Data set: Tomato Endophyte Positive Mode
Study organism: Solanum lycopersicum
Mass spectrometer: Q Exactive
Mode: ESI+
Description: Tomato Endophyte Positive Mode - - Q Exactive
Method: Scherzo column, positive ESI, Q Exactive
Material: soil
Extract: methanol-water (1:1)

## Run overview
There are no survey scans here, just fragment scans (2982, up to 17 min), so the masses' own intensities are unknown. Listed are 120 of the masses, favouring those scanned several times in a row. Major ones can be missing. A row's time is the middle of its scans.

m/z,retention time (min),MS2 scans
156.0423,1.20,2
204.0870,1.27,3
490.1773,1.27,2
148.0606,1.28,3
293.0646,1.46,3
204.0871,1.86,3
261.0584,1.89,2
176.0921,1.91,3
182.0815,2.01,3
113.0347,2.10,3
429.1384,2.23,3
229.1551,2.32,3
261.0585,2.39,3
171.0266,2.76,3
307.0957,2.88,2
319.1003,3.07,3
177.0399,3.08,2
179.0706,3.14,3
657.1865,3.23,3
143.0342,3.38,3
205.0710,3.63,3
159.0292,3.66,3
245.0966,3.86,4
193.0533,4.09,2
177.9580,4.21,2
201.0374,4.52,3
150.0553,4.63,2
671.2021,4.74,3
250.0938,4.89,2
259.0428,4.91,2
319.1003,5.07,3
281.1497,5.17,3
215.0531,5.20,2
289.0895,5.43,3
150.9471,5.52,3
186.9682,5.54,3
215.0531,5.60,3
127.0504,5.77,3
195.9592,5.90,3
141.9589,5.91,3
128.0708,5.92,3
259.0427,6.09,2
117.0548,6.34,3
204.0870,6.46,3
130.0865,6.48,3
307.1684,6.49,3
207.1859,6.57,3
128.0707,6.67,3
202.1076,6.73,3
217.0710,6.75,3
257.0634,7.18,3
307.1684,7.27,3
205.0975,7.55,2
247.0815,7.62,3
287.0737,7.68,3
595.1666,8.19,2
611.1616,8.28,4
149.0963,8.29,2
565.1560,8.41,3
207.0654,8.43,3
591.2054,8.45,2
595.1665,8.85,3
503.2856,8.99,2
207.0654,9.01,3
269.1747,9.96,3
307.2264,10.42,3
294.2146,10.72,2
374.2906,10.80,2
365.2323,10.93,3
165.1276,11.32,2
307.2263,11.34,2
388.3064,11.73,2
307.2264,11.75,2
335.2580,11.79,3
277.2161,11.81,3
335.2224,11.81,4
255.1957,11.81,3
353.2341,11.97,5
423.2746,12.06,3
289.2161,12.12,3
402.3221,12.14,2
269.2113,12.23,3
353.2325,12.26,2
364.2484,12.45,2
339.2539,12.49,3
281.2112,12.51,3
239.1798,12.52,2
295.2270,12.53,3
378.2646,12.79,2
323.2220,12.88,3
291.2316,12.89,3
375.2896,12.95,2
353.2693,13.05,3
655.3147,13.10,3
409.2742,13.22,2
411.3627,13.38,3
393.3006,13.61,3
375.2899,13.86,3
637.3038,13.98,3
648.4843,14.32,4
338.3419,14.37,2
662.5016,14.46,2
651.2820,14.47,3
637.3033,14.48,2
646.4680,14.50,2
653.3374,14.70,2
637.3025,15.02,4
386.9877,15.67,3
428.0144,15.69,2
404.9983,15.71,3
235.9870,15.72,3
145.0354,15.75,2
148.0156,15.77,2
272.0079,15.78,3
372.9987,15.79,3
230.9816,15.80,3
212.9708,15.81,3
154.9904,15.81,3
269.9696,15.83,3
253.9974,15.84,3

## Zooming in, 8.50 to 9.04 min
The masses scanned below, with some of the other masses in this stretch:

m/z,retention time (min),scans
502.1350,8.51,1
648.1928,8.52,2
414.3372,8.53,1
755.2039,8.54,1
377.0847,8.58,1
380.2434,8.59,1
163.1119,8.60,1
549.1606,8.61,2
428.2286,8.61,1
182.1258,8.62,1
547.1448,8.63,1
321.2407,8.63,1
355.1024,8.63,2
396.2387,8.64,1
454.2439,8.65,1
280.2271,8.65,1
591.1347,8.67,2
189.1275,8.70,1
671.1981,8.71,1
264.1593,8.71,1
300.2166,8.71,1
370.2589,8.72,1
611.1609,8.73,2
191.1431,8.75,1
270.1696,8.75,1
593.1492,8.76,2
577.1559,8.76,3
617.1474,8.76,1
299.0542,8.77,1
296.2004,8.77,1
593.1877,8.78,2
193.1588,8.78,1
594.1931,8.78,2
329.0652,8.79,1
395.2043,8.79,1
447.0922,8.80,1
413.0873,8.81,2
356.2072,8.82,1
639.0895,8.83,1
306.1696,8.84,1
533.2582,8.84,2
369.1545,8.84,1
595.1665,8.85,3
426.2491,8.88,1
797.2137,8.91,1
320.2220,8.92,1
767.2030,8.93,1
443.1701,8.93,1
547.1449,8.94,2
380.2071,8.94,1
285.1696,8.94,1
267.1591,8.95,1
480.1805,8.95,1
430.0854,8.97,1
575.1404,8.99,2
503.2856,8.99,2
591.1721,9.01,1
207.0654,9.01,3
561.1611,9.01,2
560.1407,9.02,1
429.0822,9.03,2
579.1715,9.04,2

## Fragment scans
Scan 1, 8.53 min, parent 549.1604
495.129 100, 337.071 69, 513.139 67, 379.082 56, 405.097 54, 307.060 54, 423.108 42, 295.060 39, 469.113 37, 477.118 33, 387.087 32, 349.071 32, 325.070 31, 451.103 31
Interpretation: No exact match. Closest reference: Isoviolanthin, CC1OC(c2c(O)c(C3OC(CO)C(O)C(O)C3O)c3oc(-c4ccc(O)cc4)cc(=O)c3c2O)C(O)C(O)C1O ([M+H]+ 579.1708), shifted by -30.0106 (-CH2O). 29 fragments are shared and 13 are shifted. Formula C26H28O13, [M+H]+.
Peak assignments: m/z 295.060 C17H11O5+; m/z 307.060 C18H11O5+; m/z 325.070 C18H13O6+; m/z 337.071 C19H13O6+; m/z 387.087 C23H15O6+; m/z 405.097 C23H17O7+; m/z 423.108 C23H19O8+; m/z 451.103 C24H19O9+; m/z 469.113 C24H21O10+; m/z 477.118 C26H21O9+; m/z 495.129 C26H23O10+ loss of 3 H2O; m/z 513.139 C26H25O11+ loss of 2 H2O

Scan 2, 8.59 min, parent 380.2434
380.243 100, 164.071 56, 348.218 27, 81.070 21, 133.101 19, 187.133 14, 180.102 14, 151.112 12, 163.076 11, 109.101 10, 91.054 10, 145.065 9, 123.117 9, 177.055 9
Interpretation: Ion C21H34NO5+, likely [M+H]+ of C21H33NO5; structure open.
Peak assignments: m/z 81.070 C6H9+; m/z 91.054 C7H7+; m/z 109.101 C8H13+; m/z 123.117 C9H15+; m/z 133.101 C10H13+; m/z 145.065 C10H9O+; m/z 151.112 C10H15O+; m/z 163.076 C10H11O2+; m/z 164.071 C9H10NO2+; m/z 177.055 C10H9O3+; m/z 180.102 C10H14NO2+; m/z 187.133 C10H19O3+ loss of C11H15NO2; m/z 348.218 C20H30NO4+ loss of CH4O; m/z 380.243 C21H34NO5+ precursor

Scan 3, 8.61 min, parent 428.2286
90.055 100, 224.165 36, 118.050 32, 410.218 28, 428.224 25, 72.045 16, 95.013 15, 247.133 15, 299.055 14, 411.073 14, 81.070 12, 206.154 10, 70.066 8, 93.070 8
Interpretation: Tentative composition C21H34NO8+.
Peak assignments: m/z 70.066 C4H8N+; m/z 72.045 C3H6NO+; m/z 81.070 C6H9+; m/z 90.055 C3H8NO2+; m/z 93.070 C7H9+; m/z 95.013 C5H3O2+; m/z 118.050 C4H8NO3+; m/z 206.154 C13H20NO+; m/z 224.165 C13H22NO2+; m/z 247.133 C15H19O3+ loss of C6H15NO5; m/z 410.218 C21H32NO7+ loss of H2O; m/z 428.224 C21H34NO8+ precursor

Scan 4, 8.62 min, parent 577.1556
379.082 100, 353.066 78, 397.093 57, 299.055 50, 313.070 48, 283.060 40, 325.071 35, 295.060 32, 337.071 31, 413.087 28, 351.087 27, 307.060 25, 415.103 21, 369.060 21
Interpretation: The ion is C27H29O14+. Class: Flavonoids.
Peak assignments: m/z 283.060 C16H11O5+; m/z 295.060 C17H11O5+; m/z 299.055 C16H11O6+; m/z 307.060 C18H11O5+; m/z 325.071 C18H13O6+; m/z 337.071 C19H13O6+; m/z 351.087 C20H15O6+; m/z 353.066 C19H13O7+; m/z 369.060 C19H13O8+; m/z 379.082 C21H15O7+ loss of C6H14O7; m/z 397.093 C21H17O8+ loss of C6H12O6; m/z 413.087 C21H17O9+ loss of C6H12O5; m/z 415.103 C21H19O9+ loss of C6H10O5

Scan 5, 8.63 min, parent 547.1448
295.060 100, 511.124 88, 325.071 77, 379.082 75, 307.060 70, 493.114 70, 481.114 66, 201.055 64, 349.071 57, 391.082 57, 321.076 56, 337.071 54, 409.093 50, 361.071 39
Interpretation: The ion is C26H27O13+. Class: Flavonoids.
Peak assignments: m/z 201.055 C12H9O3+; m/z 295.060 C17H11O5+; m/z 307.060 C18H11O5+; m/z 321.076 C19H13O5+; m/z 325.071 C18H13O6+; m/z 337.071 C19H13O6+; m/z 349.071 C20H13O6+ loss of C6H14O7; m/z 379.082 C21H15O7+ loss of C5H12O6; m/z 409.093 C22H17O8+ loss of C4H10O5; m/z 481.114 C25H21O10+; m/z 493.114 C26H21O10+ loss of 3 H2O; m/z 511.124 C26H23O11+ loss of 2 H2O
Candidates for C26H28O14 [M+H-H2O]+, with the chance of each: Schaftoside, O=c1cc(-c2ccc(O)cc2)oc2c(C3OCC(O)C(O)C3O)c(O)c(C3OC(CO)C(O)C(O)C3O)c(O)c12, p=0.15; Isoschaftoside, O=c1cc(-c2ccc(O)cc2)oc2c(C3OC(CO)C(O)C(O)C3O)c(O)c(C3OCC(O)C(O)C3O)c(O)c12, p=0.06; Apigenin 6-C-glucoside 8-C-arabinoside, O=c1cc(-c2ccc(O)cc2)oc2c(C3OC(CO)C(O)C3O)c(O)c(C3OC(CO)C(O)C(O)C3O)c(O)c12, p=0.04; not listed, p=0.75

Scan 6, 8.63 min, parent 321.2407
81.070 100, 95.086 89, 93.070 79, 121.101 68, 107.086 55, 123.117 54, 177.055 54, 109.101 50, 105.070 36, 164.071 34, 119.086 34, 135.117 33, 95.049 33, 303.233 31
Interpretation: Fragments with one fitting formula: 135.117 C10H15+, 123.117 C9H15+, 121.101 C9H13+, 119.086 C9H11+, 109.101 C8H13+, 107.086 C8H11+, 105.070 C8H9+, 95.086 C7H11+, 95.049 C6H7O+, 93.070 C7H9+, 81.070 C6H9+. Formula: undetermined. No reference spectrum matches.

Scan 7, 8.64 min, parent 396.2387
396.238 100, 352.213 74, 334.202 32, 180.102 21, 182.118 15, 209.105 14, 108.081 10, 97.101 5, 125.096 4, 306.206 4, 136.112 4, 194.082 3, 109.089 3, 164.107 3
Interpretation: Tentative composition C21H34NO6+.
Peak assignments: m/z 97.101 C7H13+; m/z 108.081 C7H10N+; m/z 125.096 C8H13O+; m/z 136.112 C9H14N+; m/z 180.102 C10H14NO2+; m/z 182.118 C10H16NO2+; m/z 194.082 C10H12NO3+; m/z 209.105 C11H15NO3+•; m/z 306.206 C18H28NO3+ loss of C3H6O3; m/z 334.202 C19H28NO4+ loss of C2H6O2; m/z 352.213 C19H30NO5+ loss of C2H4O; m/z 396.238 C21H34NO6+ precursor

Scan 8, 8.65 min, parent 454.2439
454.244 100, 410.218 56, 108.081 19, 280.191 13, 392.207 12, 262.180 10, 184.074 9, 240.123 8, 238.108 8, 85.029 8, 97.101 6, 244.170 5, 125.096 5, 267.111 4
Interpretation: The ion is C23H36NO8+.
Peak assignments: m/z 85.029 C4H5O2+; m/z 97.101 C7H13+; m/z 108.081 C7H10N+; m/z 125.096 C8H13O+; m/z 238.108 C12H16NO4+; m/z 240.123 C12H18NO4+; m/z 244.170 C16H22NO+; m/z 262.180 C16H24NO2+ loss of C7H12O6; m/z 280.191 C16H26NO3+ loss of C7H10O5; m/z 392.207 C21H30NO6+ loss of C2H6O2; m/z 410.218 C21H32NO7+ loss of C2H4O; m/z 454.244 C23H36NO8+ precursor

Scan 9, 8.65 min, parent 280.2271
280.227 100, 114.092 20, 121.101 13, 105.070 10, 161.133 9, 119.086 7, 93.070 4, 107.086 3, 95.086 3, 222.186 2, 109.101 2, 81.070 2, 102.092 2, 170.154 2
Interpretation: The ion is C17H30NO2+.
Peak assignments: m/z 81.070 C6H9+ loss of C11H21NO2; m/z 93.070 C7H9+ loss of C10H21NO2; m/z 95.086 C7H11+ loss of C10H19NO2; m/z 102.092 C5H12NO+ loss of C12H18O; m/z 105.070 C8H9+ loss of C9H21NO2; m/z 107.086 C8H11+ loss of C9H19NO2; m/z 109.101 C8H13+ loss of C9H17NO2; m/z 114.092 C6H12NO+ loss of C11H18O; m/z 119.086 C9H11+ loss of C8H19NO2; m/z 121.101 C9H13+ loss of C8H17NO2; m/z 161.133 C12H17+ loss of C5H13NO2; m/z 170.154 C10H20NO+ loss of C7H10O; m/z 222.186 C14H24NO+ loss of C3H6O; m/z 280.227 C17H30NO2+ precursor

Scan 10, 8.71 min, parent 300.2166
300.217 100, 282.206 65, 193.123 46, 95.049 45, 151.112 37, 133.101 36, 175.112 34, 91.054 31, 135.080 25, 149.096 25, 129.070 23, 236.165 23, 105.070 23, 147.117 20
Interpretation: Ion C16H30NO4+; neutral C16H29NO4, RDBE 3; structure open.
Peak assignments: m/z 91.054 C7H7+; m/z 95.049 C6H7O+; m/z 105.070 C8H9+; m/z 129.070 C10H9+; m/z 133.101 C10H13+; m/z 135.080 C9H11O+; m/z 147.117 C11H15+; m/z 149.096 C10H13O+; m/z 151.112 C10H15O+ loss of C6H15NO3; m/z 236.165 C14H22NO2+; m/z 282.206 C16H28NO3+ loss of H2O; m/z 300.217 C16H30NO4+ precursor

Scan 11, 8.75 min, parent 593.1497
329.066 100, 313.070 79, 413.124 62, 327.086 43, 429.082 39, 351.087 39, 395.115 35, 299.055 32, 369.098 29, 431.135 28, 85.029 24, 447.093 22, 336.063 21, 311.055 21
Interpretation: Ion C27H29O15+, likely [M+H]+ of C27H28O15; structure open. Class: Flavonoids. A better scan would help confirm this.
Peak assignments: m/z 85.029 C4H5O2+; m/z 299.055 C16H11O6+; m/z 311.055 C17H11O6+; m/z 313.070 C17H13O6+; m/z 327.086 C18H15O6+; m/z 329.066 C17H13O7+; m/z 336.063 C19H12O6+•; m/z 351.087 C20H15O6+; m/z 369.098 C20H17O7+; m/z 413.124 C22H21O8+ loss of C5H8O7; m/z 429.082 C21H17O10+ loss of C6H12O5; m/z 431.135 C22H23O9+ loss of C5H6O6; m/z 447.093 C21H19O11+ loss of C6H10O4

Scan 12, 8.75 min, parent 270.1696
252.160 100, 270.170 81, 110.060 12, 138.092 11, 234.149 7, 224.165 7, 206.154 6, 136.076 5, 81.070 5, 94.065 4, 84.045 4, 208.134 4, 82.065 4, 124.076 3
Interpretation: The ion is C14H24NO4+.
Peak assignments: m/z 81.070 C6H9+ loss of C8H15NO4; m/z 94.065 C6H8N+ loss of C8H16O4; m/z 110.060 C6H8NO+ loss of C8H16O3; m/z 136.076 C8H10NO+ loss of C6H14O3; m/z 138.092 C8H12NO+ loss of C6H12O3; m/z 206.154 C13H20NO+ loss of CH2O2 + H2O; m/z 224.165 C13H22NO2+ loss of CH2O2; m/z 234.149 C14H20NO2+ loss of 2 H2O; m/z 252.160 C14H22NO3+ loss of H2O; m/z 270.170 C14H24NO4+ precursor
Candidates for C14H23NO4 [M+H]+, with the chance of each: O=C(O)CCCCCCCC(=O)C=CC=NCCO, p=0.10; not listed, p=0.90

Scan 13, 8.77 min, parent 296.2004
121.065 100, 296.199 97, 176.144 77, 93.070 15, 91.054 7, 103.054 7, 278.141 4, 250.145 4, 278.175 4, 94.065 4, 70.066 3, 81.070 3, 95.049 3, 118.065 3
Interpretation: Candidate ion formulas, none certain: C20H26NO+ 0.61. Top candidate: [M+H]+ of C20H25NO. Under C20H26NO+: fragments: 176.144 C12H18N+, 121.065 C8H9O+, 103.054 C8H7+, 93.070 C7H9+, 91.054 C7H7+. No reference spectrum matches.

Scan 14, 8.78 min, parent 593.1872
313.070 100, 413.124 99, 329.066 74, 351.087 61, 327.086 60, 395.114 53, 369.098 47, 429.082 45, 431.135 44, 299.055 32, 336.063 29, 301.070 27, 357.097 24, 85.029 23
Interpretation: The ion is C28H33O14+. Class: Flavonoids.
Peak assignments: m/z 85.029 C4H5O2+; m/z 299.055 C16H11O6+; m/z 301.070 C16H13O6+; m/z 313.070 C17H13O6+; m/z 327.086 C18H15O6+; m/z 329.066 C17H13O7+; m/z 336.063 C19H12O6+•; m/z 351.087 C20H15O6+; m/z 357.097 C19H17O7+; m/z 369.098 C20H17O7+; m/z 395.114 C22H19O7+ loss of C6H14O7; m/z 413.124 C22H21O8+ loss of C6H12O6; m/z 429.082 C21H17O10+ loss of C7H16O4; m/z 431.135 C22H23O9+ loss of C6H10O5

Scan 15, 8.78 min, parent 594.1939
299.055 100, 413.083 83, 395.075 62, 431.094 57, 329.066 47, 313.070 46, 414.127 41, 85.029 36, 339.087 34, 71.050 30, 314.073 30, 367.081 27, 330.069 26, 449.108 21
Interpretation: Fragments with one fitting formula: 85.029 C4H5O2+, 71.050 C4H7O+. Formula: undetermined. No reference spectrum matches.

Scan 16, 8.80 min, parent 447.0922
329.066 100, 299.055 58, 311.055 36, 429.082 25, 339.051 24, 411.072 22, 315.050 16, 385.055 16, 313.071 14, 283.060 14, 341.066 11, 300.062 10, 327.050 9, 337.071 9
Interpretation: The ion is C21H19O11+.
Peak assignments: m/z 283.060 C16H11O5+ loss of C5H8O6; m/z 299.055 C16H11O6+ loss of C5H8O5; m/z 311.055 C17H11O6+ loss of C4H8O5; m/z 313.071 C17H13O6+ loss of C4H6O5; m/z 315.050 C16H11O7+ loss of C5H8O4; m/z 327.050 C17H11O7+ loss of C4H8O4; m/z 329.066 C17H13O7+ loss of C4H6O4; m/z 337.071 C19H13O6+ loss of C2H6O5; m/z 339.051 C18H11O7+ loss of C3H8O4; m/z 341.066 C18H13O7+ loss of C3H6O4; m/z 385.055 C19H13O9+ loss of C2H6O2; m/z 411.072 C21H15O9+ loss of 2 H2O; m/z 429.082 C21H17O10+ loss of H2O

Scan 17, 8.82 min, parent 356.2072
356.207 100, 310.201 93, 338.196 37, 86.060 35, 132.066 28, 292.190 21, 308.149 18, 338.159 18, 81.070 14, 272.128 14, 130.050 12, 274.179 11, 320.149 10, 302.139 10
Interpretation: Ion C18H30NO6+, likely [M+H]+ of C18H29NO6; structure open.
Peak assignments: m/z 81.070 C6H9+; m/z 86.060 C4H8NO+; m/z 130.050 C5H8NO3+; m/z 132.066 C5H10NO3+; m/z 272.128 C16H18NO3+; m/z 274.179 C17H24NO2+; m/z 292.190 C17H26NO3+ loss of CH2O2 + H2O; m/z 308.149 C16H22NO5+; m/z 310.201 C17H28NO4+ loss of CH2O2; m/z 338.196 C18H28NO5+ loss of H2O; m/z 356.207 C18H30NO6+ precursor

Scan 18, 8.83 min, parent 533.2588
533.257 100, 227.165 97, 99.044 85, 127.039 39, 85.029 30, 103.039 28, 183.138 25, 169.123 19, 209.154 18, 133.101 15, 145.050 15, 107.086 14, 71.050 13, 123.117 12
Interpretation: Neutral losses: C12H20O10 to 209.154. Candidate ion formulas, none certain: C25H41O12+ 0.75. Top candidate: [M+H]+ of C25H40O12. Under C25H41O12+: assigned product ions: 227.165 C13H23O3+, 209.154 C13H21O2+, 183.138 C11H19O2+, 169.123 C10H17O2+, 145.050 C6H9O4+, 133.101 C10H13+, 127.039 C6H7O3+, 123.117 C9H15+, 107.086 C8H11+, 103.039 C4H7O3+, 99.044 C5H7O2+, 85.029 C4H5O2+, 71.050 C4H7O+. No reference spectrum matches.

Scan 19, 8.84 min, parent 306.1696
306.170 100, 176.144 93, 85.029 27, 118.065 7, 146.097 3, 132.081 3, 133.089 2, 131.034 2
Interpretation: The ion is C17H24NO4+.
Peak assignments: m/z 85.029 C4H5O2+; m/z 118.065 C8H8N+ loss of C9H16O4; m/z 176.144 C12H18N+ loss of C5H6O4; m/z 306.170 C17H24NO4+ precursor

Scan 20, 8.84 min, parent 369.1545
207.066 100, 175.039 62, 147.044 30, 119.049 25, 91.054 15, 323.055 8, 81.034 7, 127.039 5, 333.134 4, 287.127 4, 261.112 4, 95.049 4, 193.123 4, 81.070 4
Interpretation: Ion C18H25O8+, likely [M+H]+ of C18H24O8; structure open. Class: Cinnamic acids and derivatives.
Peak assignments: m/z 81.034 C5H5O+; m/z 91.054 C7H7+; m/z 95.049 C6H7O+; m/z 119.049 C8H7O+; m/z 127.039 C6H7O3+; m/z 147.044 C9H7O2+; m/z 175.039 C10H7O3+ loss of C8H18O5; m/z 193.123 C12H17O2+ loss of C6H8O6; m/z 207.066 C11H11O4+ loss of C7H14O4; m/z 261.112 C15H17O4+ loss of C3H8O4; m/z 287.127 C17H19O4+; m/z 333.134 C18H21O6+ loss of 2 H2O

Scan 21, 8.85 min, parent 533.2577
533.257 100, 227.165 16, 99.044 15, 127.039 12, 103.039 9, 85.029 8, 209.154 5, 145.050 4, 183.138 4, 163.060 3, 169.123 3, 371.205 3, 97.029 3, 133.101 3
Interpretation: The ion is C25H41O12+.
Peak assignments: m/z 85.029 C4H5O2+; m/z 97.029 C5H5O2+; m/z 99.044 C5H7O2+; m/z 103.039 C4H7O3+; m/z 127.039 C6H7O3+; m/z 133.101 C10H13+; m/z 145.050 C6H9O4+; m/z 163.060 C6H11O5+; m/z 169.123 C10H17O2+; m/z 183.138 C11H19O2+; m/z 209.154 C13H21O2+; m/z 227.165 C13H23O3+; m/z 533.257 C25H41O12+ precursor

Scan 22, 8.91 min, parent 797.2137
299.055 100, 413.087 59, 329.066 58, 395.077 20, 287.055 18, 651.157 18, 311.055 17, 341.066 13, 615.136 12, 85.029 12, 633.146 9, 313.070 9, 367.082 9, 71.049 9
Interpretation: Ion C35H41O21+, likely [M+H]+ of C35H40O21; structure open. Class: Flavonoids.
Peak assignments: m/z 71.049 C4H7O+; m/z 85.029 C4H5O2+; m/z 287.055 C15H11O6+; m/z 299.055 C16H11O6+; m/z 311.055 C17H11O6+; m/z 313.070 C17H13O6+; m/z 329.066 C17H13O7+; m/z 341.066 C18H13O7+; m/z 367.082 C20H15O7+; m/z 395.077 C21H15O8+; m/z 413.087 C21H17O9+; m/z 615.136 C29H27O15+ loss of C6H14O6; m/z 633.146 C29H29O16+ loss of C6H12O5; m/z 651.157 C29H31O17+ loss of C6H10O4

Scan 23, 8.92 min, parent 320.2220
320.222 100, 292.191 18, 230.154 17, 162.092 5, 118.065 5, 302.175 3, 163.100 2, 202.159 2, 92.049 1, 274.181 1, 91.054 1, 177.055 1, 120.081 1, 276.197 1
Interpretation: The ion is C19H30NO3+.
Peak assignments: m/z 91.054 C7H7+; m/z 92.049 C6H6N+; m/z 118.065 C8H8N+; m/z 120.081 C8H10N+; m/z 162.092 C10H12NO+ loss of C9H18O2; m/z 163.100 C10H13NO+•; m/z 177.055 C10H9O3+ loss of C9H21N; m/z 202.159 C14H20N+ loss of C5H10O3; m/z 230.154 C15H20NO+ loss of C4H10O2; m/z 274.181 C17H24NO2+ loss of C2H6O; m/z 292.191 C17H26NO3+ loss of C2H4; m/z 320.222 C19H30NO3+ precursor

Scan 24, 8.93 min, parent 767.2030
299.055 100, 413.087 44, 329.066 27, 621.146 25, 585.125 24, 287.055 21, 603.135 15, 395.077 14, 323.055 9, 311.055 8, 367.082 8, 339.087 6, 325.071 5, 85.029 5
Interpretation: Ion C34H39O20+, likely [M+H]+ of C34H38O20; structure open. Class: Flavonoids.
Peak assignments: m/z 85.029 C4H5O2+; m/z 287.055 C15H11O6+; m/z 299.055 C16H11O6+; m/z 311.055 C17H11O6+; m/z 323.055 C18H11O6+; m/z 325.071 C18H13O6+; m/z 329.066 C17H13O7+; m/z 339.087 C19H15O6+; m/z 367.082 C20H15O7+; m/z 395.077 C21H15O8+; m/z 413.087 C21H17O9+; m/z 585.125 C28H25O14+ loss of C6H14O6; m/z 603.135 C28H27O15+ loss of C6H12O5; m/z 621.146 C28H29O16+ loss of C6H10O4

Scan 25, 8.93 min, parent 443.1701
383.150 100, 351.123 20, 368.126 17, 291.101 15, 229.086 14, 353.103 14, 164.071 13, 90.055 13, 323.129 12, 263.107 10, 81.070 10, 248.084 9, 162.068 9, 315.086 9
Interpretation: The ion is C24H27O8+.
Peak assignments: m/z 81.070 C6H9+; m/z 229.086 C14H13O3+; m/z 263.107 C18H15O2+ loss of C6H12O6; m/z 291.101 C19H15O3+ loss of C5H12O5; m/z 315.086 C17H15O6+ loss of C7H12O2; m/z 323.129 C20H19O4+ loss of C4H8O4; m/z 351.123 C21H19O5+ loss of C3H8O3; m/z 353.103 C20H17O6+ loss of C4H10O2; m/z 368.126 C21H20O6+•; m/z 383.150 C22H23O6+ loss of C2H4O2

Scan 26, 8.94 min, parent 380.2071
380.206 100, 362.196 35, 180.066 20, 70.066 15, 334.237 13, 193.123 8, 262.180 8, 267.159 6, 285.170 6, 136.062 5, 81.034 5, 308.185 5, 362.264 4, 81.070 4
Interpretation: The ion is C20H30NO6+.
Peak assignments: m/z 70.066 C4H8N+; m/z 81.034 C5H5O+; m/z 81.070 C6H9+; m/z 136.062 C4H10NO4+; m/z 180.066 C9H10NO3+; m/z 193.123 C12H17O2+ loss of C8H13NO4; m/z 262.180 C16H24NO2+ loss of C4H6O4; m/z 267.159 C15H23O4+ loss of C5H7NO2; m/z 285.170 C15H25O5+ loss of C5H5NO; m/z 362.196 C20H28NO5+ loss of H2O; m/z 380.206 C20H30NO6+ precursor

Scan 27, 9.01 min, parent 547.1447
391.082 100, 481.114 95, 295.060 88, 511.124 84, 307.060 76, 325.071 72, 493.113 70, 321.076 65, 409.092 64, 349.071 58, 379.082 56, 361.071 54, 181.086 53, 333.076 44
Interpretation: The ion is C26H27O13+. Class: Flavonoids.
Peak assignments: m/z 181.086 C10H13O3+; m/z 295.060 C17H11O5+; m/z 307.060 C18H11O5+; m/z 321.076 C19H13O5+; m/z 325.071 C18H13O6+; m/z 333.076 C20H13O5+; m/z 349.071 C20H13O6+ loss of C6H14O7; m/z 379.082 C21H15O7+ loss of C5H12O6; m/z 409.092 C22H17O8+ loss of C4H10O5; m/z 481.114 C25H21O10+; m/z 493.113 C26H21O10+ loss of 3 H2O; m/z 511.124 C26H23O11+ loss of 2 H2O
Candidates for C26H28O14 [M+H-H2O]+, with the chance of each: Schaftoside, O=c1cc(-c2ccc(O)cc2)oc2c(C3OCC(O)C(O)C3O)c(O)c(C3OC(CO)C(O)C(O)C3O)c(O)c12, p=0.15; Isoschaftoside, O=c1cc(-c2ccc(O)cc2)oc2c(C3OC(CO)C(O)C(O)C3O)c(O)c(C3OCC(O)C(O)C3O)c(O)c12, p=0.06; Apigenin 6-C-glucoside 8-C-arabinoside, O=c1cc(-c2ccc(O)cc2)oc2c(C3OC(CO)C(O)C3O)c(O)c(C3OC(CO)C(O)C(O)C3O)c(O)c12, p=0.04; not listed, p=0.75

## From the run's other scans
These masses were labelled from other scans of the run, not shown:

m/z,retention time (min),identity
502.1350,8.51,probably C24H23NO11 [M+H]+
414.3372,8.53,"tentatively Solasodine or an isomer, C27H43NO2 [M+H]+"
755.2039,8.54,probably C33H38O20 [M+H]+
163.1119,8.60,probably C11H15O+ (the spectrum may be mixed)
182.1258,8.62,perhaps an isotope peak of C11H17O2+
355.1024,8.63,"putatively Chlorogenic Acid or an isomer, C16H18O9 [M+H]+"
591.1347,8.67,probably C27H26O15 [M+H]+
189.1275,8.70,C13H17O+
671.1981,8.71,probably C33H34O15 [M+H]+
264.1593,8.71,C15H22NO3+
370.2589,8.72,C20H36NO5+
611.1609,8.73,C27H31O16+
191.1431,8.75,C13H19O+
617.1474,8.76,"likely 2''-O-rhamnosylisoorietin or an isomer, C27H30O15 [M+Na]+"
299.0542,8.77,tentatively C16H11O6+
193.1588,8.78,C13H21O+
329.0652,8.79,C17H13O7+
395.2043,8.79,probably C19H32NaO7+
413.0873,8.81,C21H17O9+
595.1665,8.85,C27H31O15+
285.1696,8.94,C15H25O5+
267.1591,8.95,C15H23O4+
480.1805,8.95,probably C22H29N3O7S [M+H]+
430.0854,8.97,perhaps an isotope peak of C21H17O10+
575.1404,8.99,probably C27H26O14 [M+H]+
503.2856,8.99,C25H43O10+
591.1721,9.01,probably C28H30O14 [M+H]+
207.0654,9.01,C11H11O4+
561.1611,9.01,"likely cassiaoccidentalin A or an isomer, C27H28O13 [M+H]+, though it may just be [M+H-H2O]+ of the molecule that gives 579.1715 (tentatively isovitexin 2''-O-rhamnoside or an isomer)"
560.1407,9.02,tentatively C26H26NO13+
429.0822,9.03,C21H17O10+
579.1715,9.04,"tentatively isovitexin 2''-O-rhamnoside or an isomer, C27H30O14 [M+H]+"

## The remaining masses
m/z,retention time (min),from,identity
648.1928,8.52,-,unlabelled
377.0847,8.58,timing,probably [M+Na]+ of the molecule that gives 355.1024 (putatively Chlorogenic Acid or an isomer)
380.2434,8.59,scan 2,probably C21H33NO5 [M+H]+
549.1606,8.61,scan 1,probably C26H28O13 [M+H]+
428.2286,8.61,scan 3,tentatively C21H34NO8+
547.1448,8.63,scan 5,C26H27O13+
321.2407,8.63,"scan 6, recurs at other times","unlabelled (perhaps background, or a peak's tail)"
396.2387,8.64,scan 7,tentatively C21H34NO6+
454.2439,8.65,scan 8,C23H36NO8+
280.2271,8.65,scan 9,C17H30NO2+
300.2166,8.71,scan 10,C16H30NO4+
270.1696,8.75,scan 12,C14H24NO4+
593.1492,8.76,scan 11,probably C27H28O15 [M+H]+
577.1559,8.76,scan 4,C27H29O14+
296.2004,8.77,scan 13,unlabelled
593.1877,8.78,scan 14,C28H33O14+
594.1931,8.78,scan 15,unlabelled
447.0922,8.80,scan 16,C21H19O11+
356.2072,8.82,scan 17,probably C18H29NO6 [M+H]+
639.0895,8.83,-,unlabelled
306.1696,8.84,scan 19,C17H24NO4+
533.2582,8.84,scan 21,C25H41O12+
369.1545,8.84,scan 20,probably C18H24O8 [M+H]+
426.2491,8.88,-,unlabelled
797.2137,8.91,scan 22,probably C35H40O21 [M+H]+
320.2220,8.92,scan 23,C19H30NO3+
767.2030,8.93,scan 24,probably C34H38O20 [M+H]+
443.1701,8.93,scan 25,C24H27O8+
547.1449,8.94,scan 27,C26H27O13+
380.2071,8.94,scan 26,C20H30NO6+

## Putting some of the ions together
- At 8.63 min, 2 masses probably come from one molecule, putatively Chlorogenic Acid or an isomer (C16H18O9): 355.1024 [M+H]+ and 377.0847 [M+Na]+.